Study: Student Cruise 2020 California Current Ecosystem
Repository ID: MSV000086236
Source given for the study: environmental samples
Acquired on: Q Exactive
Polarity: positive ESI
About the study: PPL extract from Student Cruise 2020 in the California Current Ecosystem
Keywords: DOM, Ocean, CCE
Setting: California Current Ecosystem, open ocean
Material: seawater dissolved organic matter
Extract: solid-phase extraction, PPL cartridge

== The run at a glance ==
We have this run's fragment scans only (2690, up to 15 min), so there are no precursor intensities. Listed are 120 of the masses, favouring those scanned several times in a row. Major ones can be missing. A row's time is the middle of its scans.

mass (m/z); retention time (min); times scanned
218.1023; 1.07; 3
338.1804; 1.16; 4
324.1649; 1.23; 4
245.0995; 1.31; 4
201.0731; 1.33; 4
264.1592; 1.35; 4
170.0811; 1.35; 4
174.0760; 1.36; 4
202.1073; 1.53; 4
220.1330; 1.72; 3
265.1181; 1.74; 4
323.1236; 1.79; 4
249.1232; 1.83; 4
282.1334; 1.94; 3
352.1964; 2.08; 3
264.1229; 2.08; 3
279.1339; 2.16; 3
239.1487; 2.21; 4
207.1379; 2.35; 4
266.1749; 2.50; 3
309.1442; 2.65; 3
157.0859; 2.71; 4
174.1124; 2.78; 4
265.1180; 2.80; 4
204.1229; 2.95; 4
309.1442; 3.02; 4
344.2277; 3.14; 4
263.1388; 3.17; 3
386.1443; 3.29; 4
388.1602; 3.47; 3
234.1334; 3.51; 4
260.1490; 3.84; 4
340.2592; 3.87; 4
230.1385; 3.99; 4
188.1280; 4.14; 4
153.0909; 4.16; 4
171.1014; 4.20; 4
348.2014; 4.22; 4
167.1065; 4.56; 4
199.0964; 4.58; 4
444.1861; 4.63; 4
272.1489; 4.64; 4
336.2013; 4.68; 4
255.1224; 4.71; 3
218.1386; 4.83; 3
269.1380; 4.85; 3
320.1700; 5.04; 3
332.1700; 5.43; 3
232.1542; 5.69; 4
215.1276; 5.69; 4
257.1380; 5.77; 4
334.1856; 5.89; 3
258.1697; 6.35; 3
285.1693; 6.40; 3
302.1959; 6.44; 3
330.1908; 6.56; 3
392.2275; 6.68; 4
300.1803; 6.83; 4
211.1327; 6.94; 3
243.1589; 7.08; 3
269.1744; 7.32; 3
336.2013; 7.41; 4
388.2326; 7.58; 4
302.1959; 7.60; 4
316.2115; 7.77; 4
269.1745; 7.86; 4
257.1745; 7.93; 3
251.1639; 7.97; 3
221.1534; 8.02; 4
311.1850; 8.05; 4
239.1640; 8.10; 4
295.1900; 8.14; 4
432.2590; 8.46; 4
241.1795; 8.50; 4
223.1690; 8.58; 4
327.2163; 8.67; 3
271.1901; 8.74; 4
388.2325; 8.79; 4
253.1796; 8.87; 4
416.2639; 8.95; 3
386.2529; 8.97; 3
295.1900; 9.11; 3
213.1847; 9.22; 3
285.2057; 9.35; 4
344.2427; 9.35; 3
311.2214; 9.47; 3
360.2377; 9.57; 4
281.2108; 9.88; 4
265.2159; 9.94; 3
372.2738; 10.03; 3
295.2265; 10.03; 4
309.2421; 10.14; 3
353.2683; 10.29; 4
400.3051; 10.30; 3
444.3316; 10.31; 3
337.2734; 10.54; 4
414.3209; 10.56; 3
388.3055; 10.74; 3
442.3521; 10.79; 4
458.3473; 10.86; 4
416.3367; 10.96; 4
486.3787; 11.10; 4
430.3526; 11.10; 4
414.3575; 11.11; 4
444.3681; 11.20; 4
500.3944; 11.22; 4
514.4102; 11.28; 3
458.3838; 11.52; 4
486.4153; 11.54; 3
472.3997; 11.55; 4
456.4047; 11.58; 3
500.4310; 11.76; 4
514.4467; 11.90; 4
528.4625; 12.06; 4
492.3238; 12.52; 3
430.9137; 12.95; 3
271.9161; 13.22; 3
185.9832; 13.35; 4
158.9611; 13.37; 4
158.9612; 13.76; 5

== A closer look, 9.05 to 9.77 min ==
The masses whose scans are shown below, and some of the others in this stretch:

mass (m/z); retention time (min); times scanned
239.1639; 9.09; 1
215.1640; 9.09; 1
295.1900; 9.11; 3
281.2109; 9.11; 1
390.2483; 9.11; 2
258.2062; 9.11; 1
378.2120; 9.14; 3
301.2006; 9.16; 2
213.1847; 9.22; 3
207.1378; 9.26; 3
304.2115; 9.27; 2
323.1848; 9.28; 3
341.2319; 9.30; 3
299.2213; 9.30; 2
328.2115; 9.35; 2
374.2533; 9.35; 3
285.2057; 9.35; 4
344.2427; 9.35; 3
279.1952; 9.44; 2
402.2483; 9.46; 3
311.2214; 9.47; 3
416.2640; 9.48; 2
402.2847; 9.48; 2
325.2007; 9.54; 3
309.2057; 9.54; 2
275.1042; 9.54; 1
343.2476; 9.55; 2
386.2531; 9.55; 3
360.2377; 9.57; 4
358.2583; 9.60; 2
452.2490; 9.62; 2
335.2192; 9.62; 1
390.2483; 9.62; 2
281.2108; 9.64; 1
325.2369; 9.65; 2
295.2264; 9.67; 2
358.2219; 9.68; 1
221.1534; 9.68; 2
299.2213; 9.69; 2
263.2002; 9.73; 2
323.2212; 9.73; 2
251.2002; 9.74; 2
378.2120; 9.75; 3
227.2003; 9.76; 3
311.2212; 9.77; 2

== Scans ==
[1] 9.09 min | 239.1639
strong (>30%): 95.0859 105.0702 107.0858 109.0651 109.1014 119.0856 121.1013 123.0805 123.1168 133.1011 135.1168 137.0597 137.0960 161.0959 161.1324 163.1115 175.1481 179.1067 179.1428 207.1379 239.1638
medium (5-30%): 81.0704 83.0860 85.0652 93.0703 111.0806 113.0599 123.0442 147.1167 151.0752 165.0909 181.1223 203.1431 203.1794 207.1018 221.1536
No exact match. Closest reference: Walleminone, C=C1CC(O)C(O)C(C)C(=O)CC2C1CC2(C)C ([M+H]+ 253.1798), shifted by -14.0157 (-CH2). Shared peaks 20, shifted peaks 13. So [M+H]+ of C14H22O3. Treat the relationship as a lead only.
Peak assignments: 81.0704 = C6H9+; 83.0860 = C6H11+; 85.0652 = C5H9O+; 93.0703 = C7H9+; 95.0859 = C7H11+; 105.0702 = C8H9+; 107.0858 = C8H11+; 109.0651 = C7H9O+; 109.1014 = C8H13+; 111.0806 = C7H11O+; 119.0856 = C9H11+; 147.1167 = C11H15+ (loss of C3H8O3); 151.0752 = C9H11O2+ (loss of C5H12O); 161.0959 = C11H13O+; 161.1324 = C12H17+ (loss of C2H6O3); 163.1115 = C11H15O+ (loss of C3H8O2); 165.0909 = C10H13O2+ (loss of C4H10O); 175.1481 = C13H19+ (loss of CH2O2 + H2O); 179.1067 = C11H15O2+ (loss of C3H8O); 179.1428 = C12H19O+ (loss of C2H4O2); 181.1223 = C11H17O2+ (loss of C3H6O); 203.1431 = C14H19O+ (loss of 2 H2O); 221.1536 = C14H21O2+ (loss of H2O); 239.1638 = C14H23O3+ precursor

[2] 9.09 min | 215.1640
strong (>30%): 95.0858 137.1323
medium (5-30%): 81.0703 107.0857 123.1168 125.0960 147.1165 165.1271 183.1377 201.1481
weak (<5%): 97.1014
C12H23O3+; most likely C12H22O3 as [M+H]+. No structure assigned. Estimated probability 0.96.
Peak assignments: 81.0703 = C6H9+; 95.0858 = C7H11+; 97.1014 = C7H13+; 107.0857 = C8H11+; 137.1323 = C10H17+ (loss of C2H6O3); 147.1165 = C11H15+; 165.1271 = C11H17O+; 183.1377 = C11H19O2+ (loss of CH4O); 201.1481 = C11H21O3+ (loss of CH2)

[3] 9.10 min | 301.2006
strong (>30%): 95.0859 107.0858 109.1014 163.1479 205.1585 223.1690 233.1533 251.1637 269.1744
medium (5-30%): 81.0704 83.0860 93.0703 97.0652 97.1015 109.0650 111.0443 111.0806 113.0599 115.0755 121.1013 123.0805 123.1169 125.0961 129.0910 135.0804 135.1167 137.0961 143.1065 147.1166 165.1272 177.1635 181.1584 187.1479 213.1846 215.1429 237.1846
C16H29O5+; most likely C16H28O5 as [M+H]+. No structure assigned. Estimated probability 0.96.
Peak assignments: 81.0704 = C6H9+; 83.0860 = C6H11+; 93.0703 = C7H9+; 95.0859 = C7H11+; 97.0652 = C6H9O+; 97.1015 = C7H13+; 107.0858 = C8H11+; 109.0650 = C7H9O+; 109.1014 = C8H13+; 111.0443 = C6H7O2+; 111.0806 = C7H11O+; 113.0599 = C6H9O2+; 115.0755 = C6H11O2+; 129.0910 = C7H13O2+; 135.0804 = C9H11O+; 143.1065 = C8H15O2+; 147.1166 = C11H15+; 163.1479 = C12H19+; 165.1272 = C11H17O+; 177.1635 = C13H21+; 181.1584 = C12H21O+; 187.1479 = C14H19+; 205.1585 = C14H21O+; 213.1846 = C13H25O2+ (loss of C3H4O3); 215.1429 = C15H19O+; 223.1690 = C14H23O2+ (loss of C2H6O3); 233.1533 = C15H21O2+; 237.1846 = C15H25O2+ (loss of CH2O2 + H2O); 251.1637 = C15H23O3+; 269.1744 = C15H25O4+ (loss of CH4O)

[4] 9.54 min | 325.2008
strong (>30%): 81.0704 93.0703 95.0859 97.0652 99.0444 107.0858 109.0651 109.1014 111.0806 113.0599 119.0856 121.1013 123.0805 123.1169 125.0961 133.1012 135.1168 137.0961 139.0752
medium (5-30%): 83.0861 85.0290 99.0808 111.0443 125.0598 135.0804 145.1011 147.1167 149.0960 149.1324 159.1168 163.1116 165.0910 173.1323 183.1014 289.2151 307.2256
Ion formula probably C18H29O5+. May be an in-source fragment. Estimated probability 0.76.
Peak assignments: 81.0704 = C6H9+; 83.0861 = C6H11+; 85.0290 = C4H5O2+; 93.0703 = C7H9+; 95.0859 = C7H11+; 97.0652 = C6H9O+; 99.0444 = C5H7O2+; 99.0808 = C6H11O+; 107.0858 = C8H11+; 109.0651 = C7H9O+; 109.1014 = C8H13+; 111.0443 = C6H7O2+; 111.0806 = C7H11O+; 113.0599 = C6H9O2+; 119.0856 = C9H11+; 125.0598 = C7H9O2+; 135.0804 = C9H11O+; 139.0752 = C8H11O2+; 145.1011 = C11H13+; 147.1167 = C11H15+; 149.0960 = C10H13O+; 149.1324 = C11H17+; 159.1168 = C12H15+; 163.1116 = C11H15O+; 165.0910 = C10H13O2+; 173.1323 = C13H17+; 183.1014 = C10H15O3+

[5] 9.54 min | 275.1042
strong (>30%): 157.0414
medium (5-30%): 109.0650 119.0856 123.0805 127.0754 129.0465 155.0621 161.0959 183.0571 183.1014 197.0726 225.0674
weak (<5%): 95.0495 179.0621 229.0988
C14H20KO3+; most likely C14H20O3 as [M+K]+. No structure assigned. This ion alone may not settle the call. Estimated probability 0.71.
Peak assignments: 95.0495 = C6H7O+; 109.0650 = C7H9O+; 119.0856 = C9H11+; 127.0754 = C7H11O2+; 157.0414 = C9H10K+; 161.0959 = C11H13O+; 183.0571 = C11H12K+ (loss of C3H8O3); 183.1014 = C10H15O3+ (loss of C4H5K); 197.0726 = C12H14K+ (loss of C2H6O3); 225.0674 = C13H14KO+; 229.0988 = C13H18KO+ (loss of CH2O2)

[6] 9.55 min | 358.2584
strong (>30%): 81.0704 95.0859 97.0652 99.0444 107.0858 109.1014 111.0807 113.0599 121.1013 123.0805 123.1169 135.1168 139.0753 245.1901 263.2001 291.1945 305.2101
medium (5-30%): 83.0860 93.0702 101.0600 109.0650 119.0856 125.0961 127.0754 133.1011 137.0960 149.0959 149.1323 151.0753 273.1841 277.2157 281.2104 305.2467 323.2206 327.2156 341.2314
Composition C19H36NO5+; not identified further. Estimated probability 1.00.
Peak assignments: 81.0704 = C6H9+; 83.0860 = C6H11+; 93.0702 = C7H9+; 95.0859 = C7H11+; 97.0652 = C6H9O+; 99.0444 = C5H7O2+; 101.0600 = C5H9O2+; 107.0858 = C8H11+; 109.0650 = C7H9O+; 109.1014 = C8H13+; 111.0807 = C7H11O+; 113.0599 = C6H9O2+; 119.0856 = C9H11+; 127.0754 = C7H11O2+; 139.0753 = C8H11O2+; 149.0959 = C10H13O+; 149.1323 = C11H17+; 151.0753 = C9H11O2+; 245.1901 = C17H25O+; 263.2001 = C17H27O2+; 273.1841 = C18H25O2+; 277.2157 = C18H29O2+; 281.2104 = C17H29O3+ (loss of C2H7NO2)

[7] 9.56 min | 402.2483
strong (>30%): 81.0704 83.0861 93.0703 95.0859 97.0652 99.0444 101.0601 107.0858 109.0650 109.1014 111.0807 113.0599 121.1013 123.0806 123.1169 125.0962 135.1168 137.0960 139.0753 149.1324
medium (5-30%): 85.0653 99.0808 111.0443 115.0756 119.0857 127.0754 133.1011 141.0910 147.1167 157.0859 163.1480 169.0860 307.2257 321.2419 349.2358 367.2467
Ion formula probably C20H36NO7+. A better scan would help confirm this. Estimated probability 0.79.
Peak assignments: 81.0704 = C6H9+; 83.0861 = C6H11+; 85.0653 = C5H9O+; 93.0703 = C7H9+; 95.0859 = C7H11+; 97.0652 = C6H9O+; 99.0444 = C5H7O2+; 99.0808 = C6H11O+; 101.0601 = C5H9O2+; 107.0858 = C8H11+; 109.0650 = C7H9O+; 109.1014 = C8H13+; 111.0443 = C6H7O2+; 111.0807 = C7H11O+; 113.0599 = C6H9O2+; 115.0756 = C6H11O2+; 119.0857 = C9H11+; 127.0754 = C7H11O2+; 139.0753 = C8H11O2+; 141.0910 = C8H13O2+; 147.1167 = C11H15+; 149.1324 = C11H17+; 157.0859 = C8H13O3+; 163.1480 = C12H19+; 169.0860 = C9H13O3+

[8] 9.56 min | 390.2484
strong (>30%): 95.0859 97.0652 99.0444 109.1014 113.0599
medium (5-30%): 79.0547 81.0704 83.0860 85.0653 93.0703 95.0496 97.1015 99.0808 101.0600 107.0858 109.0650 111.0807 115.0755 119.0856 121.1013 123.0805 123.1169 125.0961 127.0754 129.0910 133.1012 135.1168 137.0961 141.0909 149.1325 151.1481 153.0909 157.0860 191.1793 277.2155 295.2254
C19H36NO7+; most likely C19H32O7 as [M+NH4]+. No structure assigned. Estimated probability 0.90.
Peak assignments: 79.0547 = C6H7+; 81.0704 = C6H9+; 83.0860 = C6H11+; 85.0653 = C5H9O+; 93.0703 = C7H9+; 95.0496 = C6H7O+; 95.0859 = C7H11+; 97.0652 = C6H9O+; 97.1015 = C7H13+; 99.0444 = C5H7O2+; 99.0808 = C6H11O+; 101.0600 = C5H9O2+; 107.0858 = C8H11+; 109.0650 = C7H9O+; 109.1014 = C8H13+; 111.0807 = C7H11O+; 113.0599 = C6H9O2+; 115.0755 = C6H11O2+; 119.0856 = C9H11+; 127.0754 = C7H11O2+; 129.0910 = C7H13O2+; 141.0909 = C8H13O2+; 149.1325 = C11H17+; 151.1481 = C11H19+; 153.0909 = C9H13O2+; 157.0860 = C8H13O3+; 191.1793 = C14H23+; 277.2155 = C18H29O2+

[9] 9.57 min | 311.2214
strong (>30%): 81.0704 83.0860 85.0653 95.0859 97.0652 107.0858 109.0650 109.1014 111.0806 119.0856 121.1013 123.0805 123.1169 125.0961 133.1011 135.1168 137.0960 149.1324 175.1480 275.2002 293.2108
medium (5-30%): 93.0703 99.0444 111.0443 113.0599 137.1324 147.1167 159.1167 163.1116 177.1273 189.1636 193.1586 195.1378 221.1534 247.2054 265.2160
Composition C18H31O4+; not identified further. Estimated probability 1.00.
Peak assignments: 81.0704 = C6H9+; 83.0860 = C6H11+; 85.0653 = C5H9O+; 93.0703 = C7H9+; 95.0859 = C7H11+; 97.0652 = C6H9O+; 99.0444 = C5H7O2+; 107.0858 = C8H11+; 109.0650 = C7H9O+; 109.1014 = C8H13+; 111.0443 = C6H7O2+; 111.0806 = C7H11O+; 113.0599 = C6H9O2+; 119.0856 = C9H11+; 137.1324 = C10H17+; 147.1167 = C11H15+; 149.1324 = C11H17+; 159.1167 = C12H15+; 163.1116 = C11H15O+; 175.1480 = C13H19+; 177.1273 = C12H17O+; 189.1636 = C14H21+; 193.1586 = C13H21O+; 195.1378 = C12H19O2+; 221.1534 = C14H21O2+ (loss of C4H10O2); 247.2054 = C17H27O+ (loss of CH2O2 + H2O); 265.2160 = C17H29O2+ (loss of CH2O2); 275.2002 = C18H27O2+ (loss of 2 H2O); 293.2108 = C18H29O3+ (loss of H2O)

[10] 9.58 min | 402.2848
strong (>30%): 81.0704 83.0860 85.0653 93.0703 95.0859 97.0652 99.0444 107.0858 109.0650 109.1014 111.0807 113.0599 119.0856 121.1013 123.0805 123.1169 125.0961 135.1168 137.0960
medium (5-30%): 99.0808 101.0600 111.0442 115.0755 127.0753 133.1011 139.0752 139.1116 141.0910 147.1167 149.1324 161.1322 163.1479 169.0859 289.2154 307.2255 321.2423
C21H40NO6+; most likely C21H36O6 as [M+NH4]+. No structure assigned. Estimated probability 0.98.
Peak assignments: 81.0704 = C6H9+; 83.0860 = C6H11+; 85.0653 = C5H9O+; 93.0703 = C7H9+; 95.0859 = C7H11+; 97.0652 = C6H9O+; 99.0444 = C5H7O2+; 99.0808 = C6H11O+; 101.0600 = C5H9O2+; 107.0858 = C8H11+; 109.0650 = C7H9O+; 109.1014 = C8H13+; 111.0442 = C6H7O2+; 111.0807 = C7H11O+; 113.0599 = C6H9O2+; 115.0755 = C6H11O2+; 119.0856 = C9H11+; 127.0753 = C7H11O2+; 139.0752 = C8H11O2+; 139.1116 = C9H15O+; 141.0910 = C8H13O2+; 147.1167 = C11H15+; 149.1324 = C11H17+; 161.1322 = C12H17+; 163.1479 = C12H19+; 169.0859 = C9H13O3+; 321.2423 = C20H33O3+

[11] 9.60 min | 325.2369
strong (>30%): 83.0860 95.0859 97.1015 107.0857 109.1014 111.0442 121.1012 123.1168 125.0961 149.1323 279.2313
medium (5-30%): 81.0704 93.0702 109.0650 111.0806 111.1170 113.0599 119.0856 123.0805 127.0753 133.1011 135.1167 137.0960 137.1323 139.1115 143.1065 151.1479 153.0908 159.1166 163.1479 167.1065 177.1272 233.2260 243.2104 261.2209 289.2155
Composition C19H33O4+; not identified further. Estimated probability 0.97.
Peak assignments: 81.0704 = C6H9+; 83.0860 = C6H11+; 93.0702 = C7H9+; 95.0859 = C7H11+; 97.1015 = C7H13+; 107.0857 = C8H11+; 109.0650 = C7H9O+; 109.1014 = C8H13+; 111.0442 = C6H7O2+; 111.0806 = C7H11O+; 111.1170 = C8H15+; 113.0599 = C6H9O2+; 119.0856 = C9H11+; 127.0753 = C7H11O2+; 137.1323 = C10H17+; 139.1115 = C9H15O+; 143.1065 = C8H15O2+; 149.1323 = C11H17+; 151.1479 = C11H19+; 153.0908 = C9H13O2+; 159.1166 = C12H15+; 163.1479 = C12H19+; 167.1065 = C10H15O2+; 177.1272 = C12H17O+; 233.2260 = C17H29+ (loss of C2H4O4); 243.2104 = C18H27+; 261.2209 = C18H29O+ (loss of CH2O2 + H2O); 279.2313 = C18H31O2+ (loss of CH2O2); 289.2155 = C19H29O2+ (loss of 2 H2O)

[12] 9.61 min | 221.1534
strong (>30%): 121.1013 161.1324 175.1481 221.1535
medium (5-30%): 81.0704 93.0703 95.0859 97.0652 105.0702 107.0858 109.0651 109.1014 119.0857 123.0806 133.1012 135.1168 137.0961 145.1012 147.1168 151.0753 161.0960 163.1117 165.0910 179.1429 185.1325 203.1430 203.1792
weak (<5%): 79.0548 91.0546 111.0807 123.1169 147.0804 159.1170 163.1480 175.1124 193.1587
Level 3: related to the [M+H-2H2O]+ ion of 5-hydroxyculmorin, CC1(C)C(O)CCC2(C)C3C(O)CC2(C)C(O)C31, with +O -CH2 (+1.9793 Da). 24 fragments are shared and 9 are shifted. That gives C14H21O2+. The link is tentative.
Peak assignments: 79.0548 = C6H7+; 81.0704 = C6H9+; 91.0546 = C7H7+; 93.0703 = C7H9+; 95.0859 = C7H11+; 97.0652 = C6H9O+; 105.0702 = C8H9+; 107.0858 = C8H11+; 109.0651 = C7H9O+; 109.1014 = C8H13+; 111.0807 = C7H11O+; 119.0857 = C9H11+; 145.1012 = C11H13+ (loss of C3H8O2); 147.0804 = C10H11O+ (loss of C4H10O); 147.1168 = C11H15+ (loss of C3H6O2); 151.0753 = C9H11O2+ (loss of C5H10); 159.1170 = C12H15+ (loss of C2H6O2); 161.0960 = C11H13O+ (loss of C3H8O); 161.1324 = C12H17+ (loss of C2H4O2); 163.1117 = C11H15O+ (loss of C3H6O); 165.0910 = C10H13O2+ (loss of C4H8); 175.1124 = C12H15O+ (loss of C2H6O); 175.1481 = C13H19+ (loss of CH2O2); 179.1429 = C12H19O+ (loss of C2H2O); 193.1587 = C13H21O+ (loss of CO); 203.1430 = C14H19O+ (loss of H2O); 221.1535 = C14H21O2+ precursor

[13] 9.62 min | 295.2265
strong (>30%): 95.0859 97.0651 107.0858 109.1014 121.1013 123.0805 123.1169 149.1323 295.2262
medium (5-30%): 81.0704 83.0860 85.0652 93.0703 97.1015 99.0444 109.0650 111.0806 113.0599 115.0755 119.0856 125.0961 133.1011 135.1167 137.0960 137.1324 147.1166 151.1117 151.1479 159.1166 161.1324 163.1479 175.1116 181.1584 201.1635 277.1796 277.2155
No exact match. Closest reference: FA 18:4 ([M+H]+ 277.2162), shifted by +18.0106 (+H2O). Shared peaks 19, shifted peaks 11. Ion formula C18H31O3+. The scaffold is a hypothesis.
Peak assignments: 81.0704 = C6H9+; 83.0860 = C6H11+; 85.0652 = C5H9O+; 93.0703 = C7H9+; 95.0859 = C7H11+; 97.0651 = C6H9O+; 97.1015 = C7H13+; 99.0444 = C5H7O2+; 107.0858 = C8H11+; 109.0650 = C7H9O+; 109.1014 = C8H13+; 111.0806 = C7H11O+; 113.0599 = C6H9O2+; 119.0856 = C9H11+; 147.1166 = C11H15+; 149.1323 = C11H17+; 151.1117 = C10H15O+; 159.1166 = C12H15+; 161.1324 = C12H17+; 163.1479 = C12H19+; 181.1584 = C12H21O+; 277.2155 = C18H29O2+ (loss of H2O); 295.2262 = C18H31O3+ precursor

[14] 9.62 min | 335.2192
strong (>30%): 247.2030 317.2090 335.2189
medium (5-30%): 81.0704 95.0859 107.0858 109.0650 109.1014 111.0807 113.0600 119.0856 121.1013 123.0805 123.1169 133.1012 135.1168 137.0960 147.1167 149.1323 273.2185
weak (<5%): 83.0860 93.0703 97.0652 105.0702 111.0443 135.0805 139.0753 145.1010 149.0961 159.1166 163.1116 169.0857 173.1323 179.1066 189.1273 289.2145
C18H32NaO4+; most likely C18H32O4 as [M+Na]+. No structure assigned. Estimated probability 0.79.
Peak assignments: 81.0704 = C6H9+; 83.0860 = C6H11+; 93.0703 = C7H9+; 95.0859 = C7H11+; 97.0652 = C6H9O+; 105.0702 = C8H9+; 107.0858 = C8H11+; 109.0650 = C7H9O+; 109.1014 = C8H13+; 111.0443 = C6H7O2+; 111.0807 = C7H11O+; 113.0600 = C6H9O2+; 119.0856 = C9H11+; 135.0805 = C9H11O+; 139.0753 = C8H11O2+; 145.1010 = C11H13+; 147.1167 = C11H15+; 149.0961 = C10H13O+; 149.1323 = C11H17+; 159.1166 = C12H15+; 163.1116 = C11H15O+; 169.0857 = C9H13O3+; 173.1323 = C13H17+; 179.1066 = C11H15O2+; 247.2030 = C15H28NaO+ (loss of C3H4O3); 273.2185 = C17H30NaO+ (loss of CH2O3); 289.2145 = C17H30NaO2+ (loss of CH2O2); 317.2090 = C18H30NaO3+ (loss of H2O); 335.2189 = C18H32NaO4+ precursor

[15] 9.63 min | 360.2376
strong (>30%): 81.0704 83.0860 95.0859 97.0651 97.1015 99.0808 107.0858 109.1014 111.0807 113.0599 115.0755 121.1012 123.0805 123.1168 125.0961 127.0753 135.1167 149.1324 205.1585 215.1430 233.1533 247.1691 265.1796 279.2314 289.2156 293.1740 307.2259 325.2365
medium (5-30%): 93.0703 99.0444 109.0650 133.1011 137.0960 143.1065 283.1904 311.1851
C18H34NO6+; most likely C18H30O6 as [M+NH4]+. No structure assigned. Estimated probability 0.98.
Peak assignments: 81.0704 = C6H9+; 83.0860 = C6H11+; 93.0703 = C7H9+; 95.0859 = C7H11+; 97.0651 = C6H9O+; 97.1015 = C7H13+; 99.0444 = C5H7O2+; 99.0808 = C6H11O+; 107.0858 = C8H11+; 109.0650 = C7H9O+; 109.1014 = C8H13+; 111.0807 = C7H11O+; 113.0599 = C6H9O2+; 115.0755 = C6H11O2+; 127.0753 = C7H11O2+; 143.1065 = C8H15O2+; 149.1324 = C11H17+; 215.1430 = C15H19O+; 233.1533 = C15H21O2+; 247.1691 = C16H23O2+; 265.1796 = C16H25O3+; 283.1904 = C16H27O4+ (loss of C2H7NO2); 293.1740 = C17H25O4+; 311.1851 = C17H27O5+

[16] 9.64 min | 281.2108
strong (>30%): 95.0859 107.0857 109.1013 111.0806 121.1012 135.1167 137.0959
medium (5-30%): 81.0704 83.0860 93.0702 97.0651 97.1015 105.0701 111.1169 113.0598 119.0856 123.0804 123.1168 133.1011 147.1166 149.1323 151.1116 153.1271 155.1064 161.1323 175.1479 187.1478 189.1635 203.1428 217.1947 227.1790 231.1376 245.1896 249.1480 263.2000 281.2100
Composition C17H29O3+; not identified further. Estimated probability 1.00.
Peak assignments: 81.0704 = C6H9+; 83.0860 = C6H11+; 93.0702 = C7H9+; 95.0859 = C7H11+; 97.0651 = C6H9O+; 97.1015 = C7H13+; 105.0701 = C8H9+; 107.0857 = C8H11+; 109.1013 = C8H13+; 111.0806 = C7H11O+; 111.1169 = C8H15+; 113.0598 = C6H9O2+; 119.0856 = C9H11+; 147.1166 = C11H15+; 149.1323 = C11H17+; 151.1116 = C10H15O+; 153.1271 = C10H17O+; 155.1064 = C9H15O2+; 161.1323 = C12H17+; 175.1479 = C13H19+; 187.1478 = C14H19+; 189.1635 = C14H21+ (loss of C3H8O3); 203.1428 = C14H19O+; 217.1947 = C16H25+ (loss of CH2O2 + H2O); 227.1790 = C17H23+ (loss of 3 H2O); 245.1896 = C17H25O+ (loss of 2 H2O); 263.2000 = C17H27O2+ (loss of H2O); 281.2100 = C17H29O3+ precursor

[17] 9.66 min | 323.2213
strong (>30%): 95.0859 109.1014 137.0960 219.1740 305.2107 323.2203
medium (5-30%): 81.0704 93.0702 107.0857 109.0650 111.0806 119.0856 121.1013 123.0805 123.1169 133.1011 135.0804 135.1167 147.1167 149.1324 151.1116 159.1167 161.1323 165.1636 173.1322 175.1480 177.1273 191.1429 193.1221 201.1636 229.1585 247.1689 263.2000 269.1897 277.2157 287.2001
Composition C19H31O4+; not identified further. Estimated probability 0.99.
Peak assignments: 81.0704 = C6H9+; 93.0702 = C7H9+; 95.0859 = C7H11+; 107.0857 = C8H11+; 109.0650 = C7H9O+; 109.1014 = C8H13+; 111.0806 = C7H11O+; 119.0856 = C9H11+; 135.0804 = C9H11O+; 147.1167 = C11H15+; 149.1324 = C11H17+; 151.1116 = C10H15O+; 159.1167 = C12H15+; 161.1323 = C12H17+; 165.1636 = C12H21+; 173.1322 = C13H17+; 175.1480 = C13H19+; 177.1273 = C12H17O+; 191.1429 = C13H19O+; 193.1221 = C12H17O2+; 201.1636 = C15H21+; 219.1740 = C15H23O+; 229.1585 = C16H21O+; 247.1689 = C16H23O2+ (loss of C3H8O2); 263.2000 = C17H27O2+ (loss of C2H4O2); 269.1897 = C19H25O+ (loss of 3 H2O); 277.2157 = C18H29O2+ (loss of CH2O2); 287.2001 = C19H27O2+ (loss of 2 H2O); 305.2107 = C19H29O3+ (loss of H2O); 323.2203 = C19H31O4+ precursor

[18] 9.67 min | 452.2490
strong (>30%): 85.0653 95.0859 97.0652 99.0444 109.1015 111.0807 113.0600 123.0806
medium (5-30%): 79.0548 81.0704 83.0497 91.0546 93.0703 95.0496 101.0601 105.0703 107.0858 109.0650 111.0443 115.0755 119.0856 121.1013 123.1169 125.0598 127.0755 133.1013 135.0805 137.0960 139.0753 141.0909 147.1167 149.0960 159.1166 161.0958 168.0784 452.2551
C20H38NO10+; most likely C20H34O10 as [M+NH4]+. No structure assigned. Estimated probability 0.73.
Peak assignments: 79.0548 = C6H7+; 81.0704 = C6H9+; 83.0497 = C5H7O+; 85.0653 = C5H9O+; 91.0546 = C7H7+; 93.0703 = C7H9+; 95.0496 = C6H7O+; 95.0859 = C7H11+; 97.0652 = C6H9O+; 99.0444 = C5H7O2+; 101.0601 = C5H9O2+; 105.0703 = C8H9+; 107.0858 = C8H11+; 109.0650 = C7H9O+; 109.1015 = C8H13+; 111.0443 = C6H7O2+; 111.0807 = C7H11O+; 113.0600 = C6H9O2+; 115.0755 = C6H11O2+; 119.0856 = C9H11+; 125.0598 = C7H9O2+; 127.0755 = C7H11O2+; 135.0805 = C9H11O+; 139.0753 = C8H11O2+; 141.0909 = C8H13O2+; 147.1167 = C11H15+; 149.0960 = C10H13O+; 159.1166 = C12H15+; 161.0958 = C11H13O+; 168.0784 = C9H12O3+•

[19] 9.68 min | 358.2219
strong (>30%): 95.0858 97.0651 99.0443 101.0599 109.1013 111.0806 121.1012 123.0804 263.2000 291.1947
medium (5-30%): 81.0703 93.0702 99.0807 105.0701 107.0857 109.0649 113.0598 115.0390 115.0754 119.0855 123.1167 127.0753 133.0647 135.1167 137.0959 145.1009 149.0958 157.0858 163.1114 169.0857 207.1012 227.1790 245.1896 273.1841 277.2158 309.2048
C18H32NO6+; most likely C18H28O6 as [M+NH4]+. No structure assigned. A better scan would help confirm this. Estimated probability 0.92.
Peak assignments: 81.0703 = C6H9+; 93.0702 = C7H9+; 95.0858 = C7H11+; 97.0651 = C6H9O+; 99.0443 = C5H7O2+; 99.0807 = C6H11O+; 101.0599 = C5H9O2+; 105.0701 = C8H9+; 107.0857 = C8H11+; 109.0649 = C7H9O+; 109.1013 = C8H13+; 111.0806 = C7H11O+; 113.0598 = C6H9O2+; 115.0390 = C5H7O3+; 115.0754 = C6H11O2+; 119.0855 = C9H11+; 127.0753 = C7H11O2+; 133.0647 = C9H9O+; 145.1009 = C11H13+; 149.0958 = C10H13O+; 157.0858 = C8H13O3+; 163.1114 = C11H15O+; 169.0857 = C9H13O3+; 227.1790 = C17H23+; 245.1896 = C17H25O+; 263.2000 = C17H27O2+ (loss of CH5NO4)

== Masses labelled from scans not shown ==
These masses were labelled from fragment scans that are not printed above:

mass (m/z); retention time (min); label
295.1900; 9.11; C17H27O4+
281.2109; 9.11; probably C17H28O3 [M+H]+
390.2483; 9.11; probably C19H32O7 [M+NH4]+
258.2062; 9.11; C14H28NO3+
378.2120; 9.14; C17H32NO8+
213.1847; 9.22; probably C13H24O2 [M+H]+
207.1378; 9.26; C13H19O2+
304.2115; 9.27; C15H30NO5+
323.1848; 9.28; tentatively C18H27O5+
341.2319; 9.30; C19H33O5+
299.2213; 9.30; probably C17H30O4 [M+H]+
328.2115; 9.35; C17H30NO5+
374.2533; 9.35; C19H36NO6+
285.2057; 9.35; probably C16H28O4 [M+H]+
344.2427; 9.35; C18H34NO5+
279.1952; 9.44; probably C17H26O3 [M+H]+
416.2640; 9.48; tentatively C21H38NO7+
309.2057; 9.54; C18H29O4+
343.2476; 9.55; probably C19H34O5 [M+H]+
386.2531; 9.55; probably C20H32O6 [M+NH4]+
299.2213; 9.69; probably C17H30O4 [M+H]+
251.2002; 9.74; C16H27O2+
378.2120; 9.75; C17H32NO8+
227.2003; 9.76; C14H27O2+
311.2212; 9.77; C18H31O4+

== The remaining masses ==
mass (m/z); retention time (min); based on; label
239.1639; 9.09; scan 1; probably C14H22O3 [M+H]+
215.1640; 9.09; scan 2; probably C12H22O3 [M+H]+
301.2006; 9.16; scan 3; probably C16H28O5 [M+H]+
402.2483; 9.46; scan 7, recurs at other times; tentatively C20H36NO7+ (perhaps background, or a peak's tail)
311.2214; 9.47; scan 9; C18H31O4+
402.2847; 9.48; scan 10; probably C21H36O6 [M+NH4]+
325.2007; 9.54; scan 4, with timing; probably [M+H-H2O]+ of the molecule that gives 360.2377 (C18H30O6)
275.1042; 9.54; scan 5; probably C14H20O3 [M+K]+
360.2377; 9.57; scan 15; probably C18H30O6 [M+NH4]+
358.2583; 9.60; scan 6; C19H36NO5+
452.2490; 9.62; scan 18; probably C20H34O10 [M+NH4]+
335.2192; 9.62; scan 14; probably C18H32O4 [M+Na]+
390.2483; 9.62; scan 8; probably C19H32O7 [M+NH4]+
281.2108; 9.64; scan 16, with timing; probably [M+H-H2O]+ of the molecule that gives 299.2213 (C17H30O4)
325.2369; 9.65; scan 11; C19H33O4+
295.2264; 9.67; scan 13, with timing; probably [M+H-H2O]+ of the molecule that gives 335.2192 (C18H32O4)
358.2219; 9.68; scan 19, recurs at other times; probably C18H28O6 [M+NH4]+ (perhaps background, or a peak's tail)
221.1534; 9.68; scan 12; C14H21O2+
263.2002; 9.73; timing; probably [M+H-2H2O]+ of the molecule that gives 299.2213 (C17H30O4)
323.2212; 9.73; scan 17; C19H31O4+

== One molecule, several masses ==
- At 9.57 min, 2 masses probably come from one molecule, C18H30O6: 360.2377 [M+NH4]+ and 325.2007 [M+H-H2O]+.
- At 9.62 min, 2 masses probably come from one molecule, C18H32O4: 335.2192 [M+Na]+ and 295.2264 [M+H-H2O]+.
- At 9.69 min, 3 masses probably come from one molecule, C17H30O4: 299.2213 [M+H]+, 281.2108 [M+H-H2O]+ and 263.2002 [M+H-2H2O]+.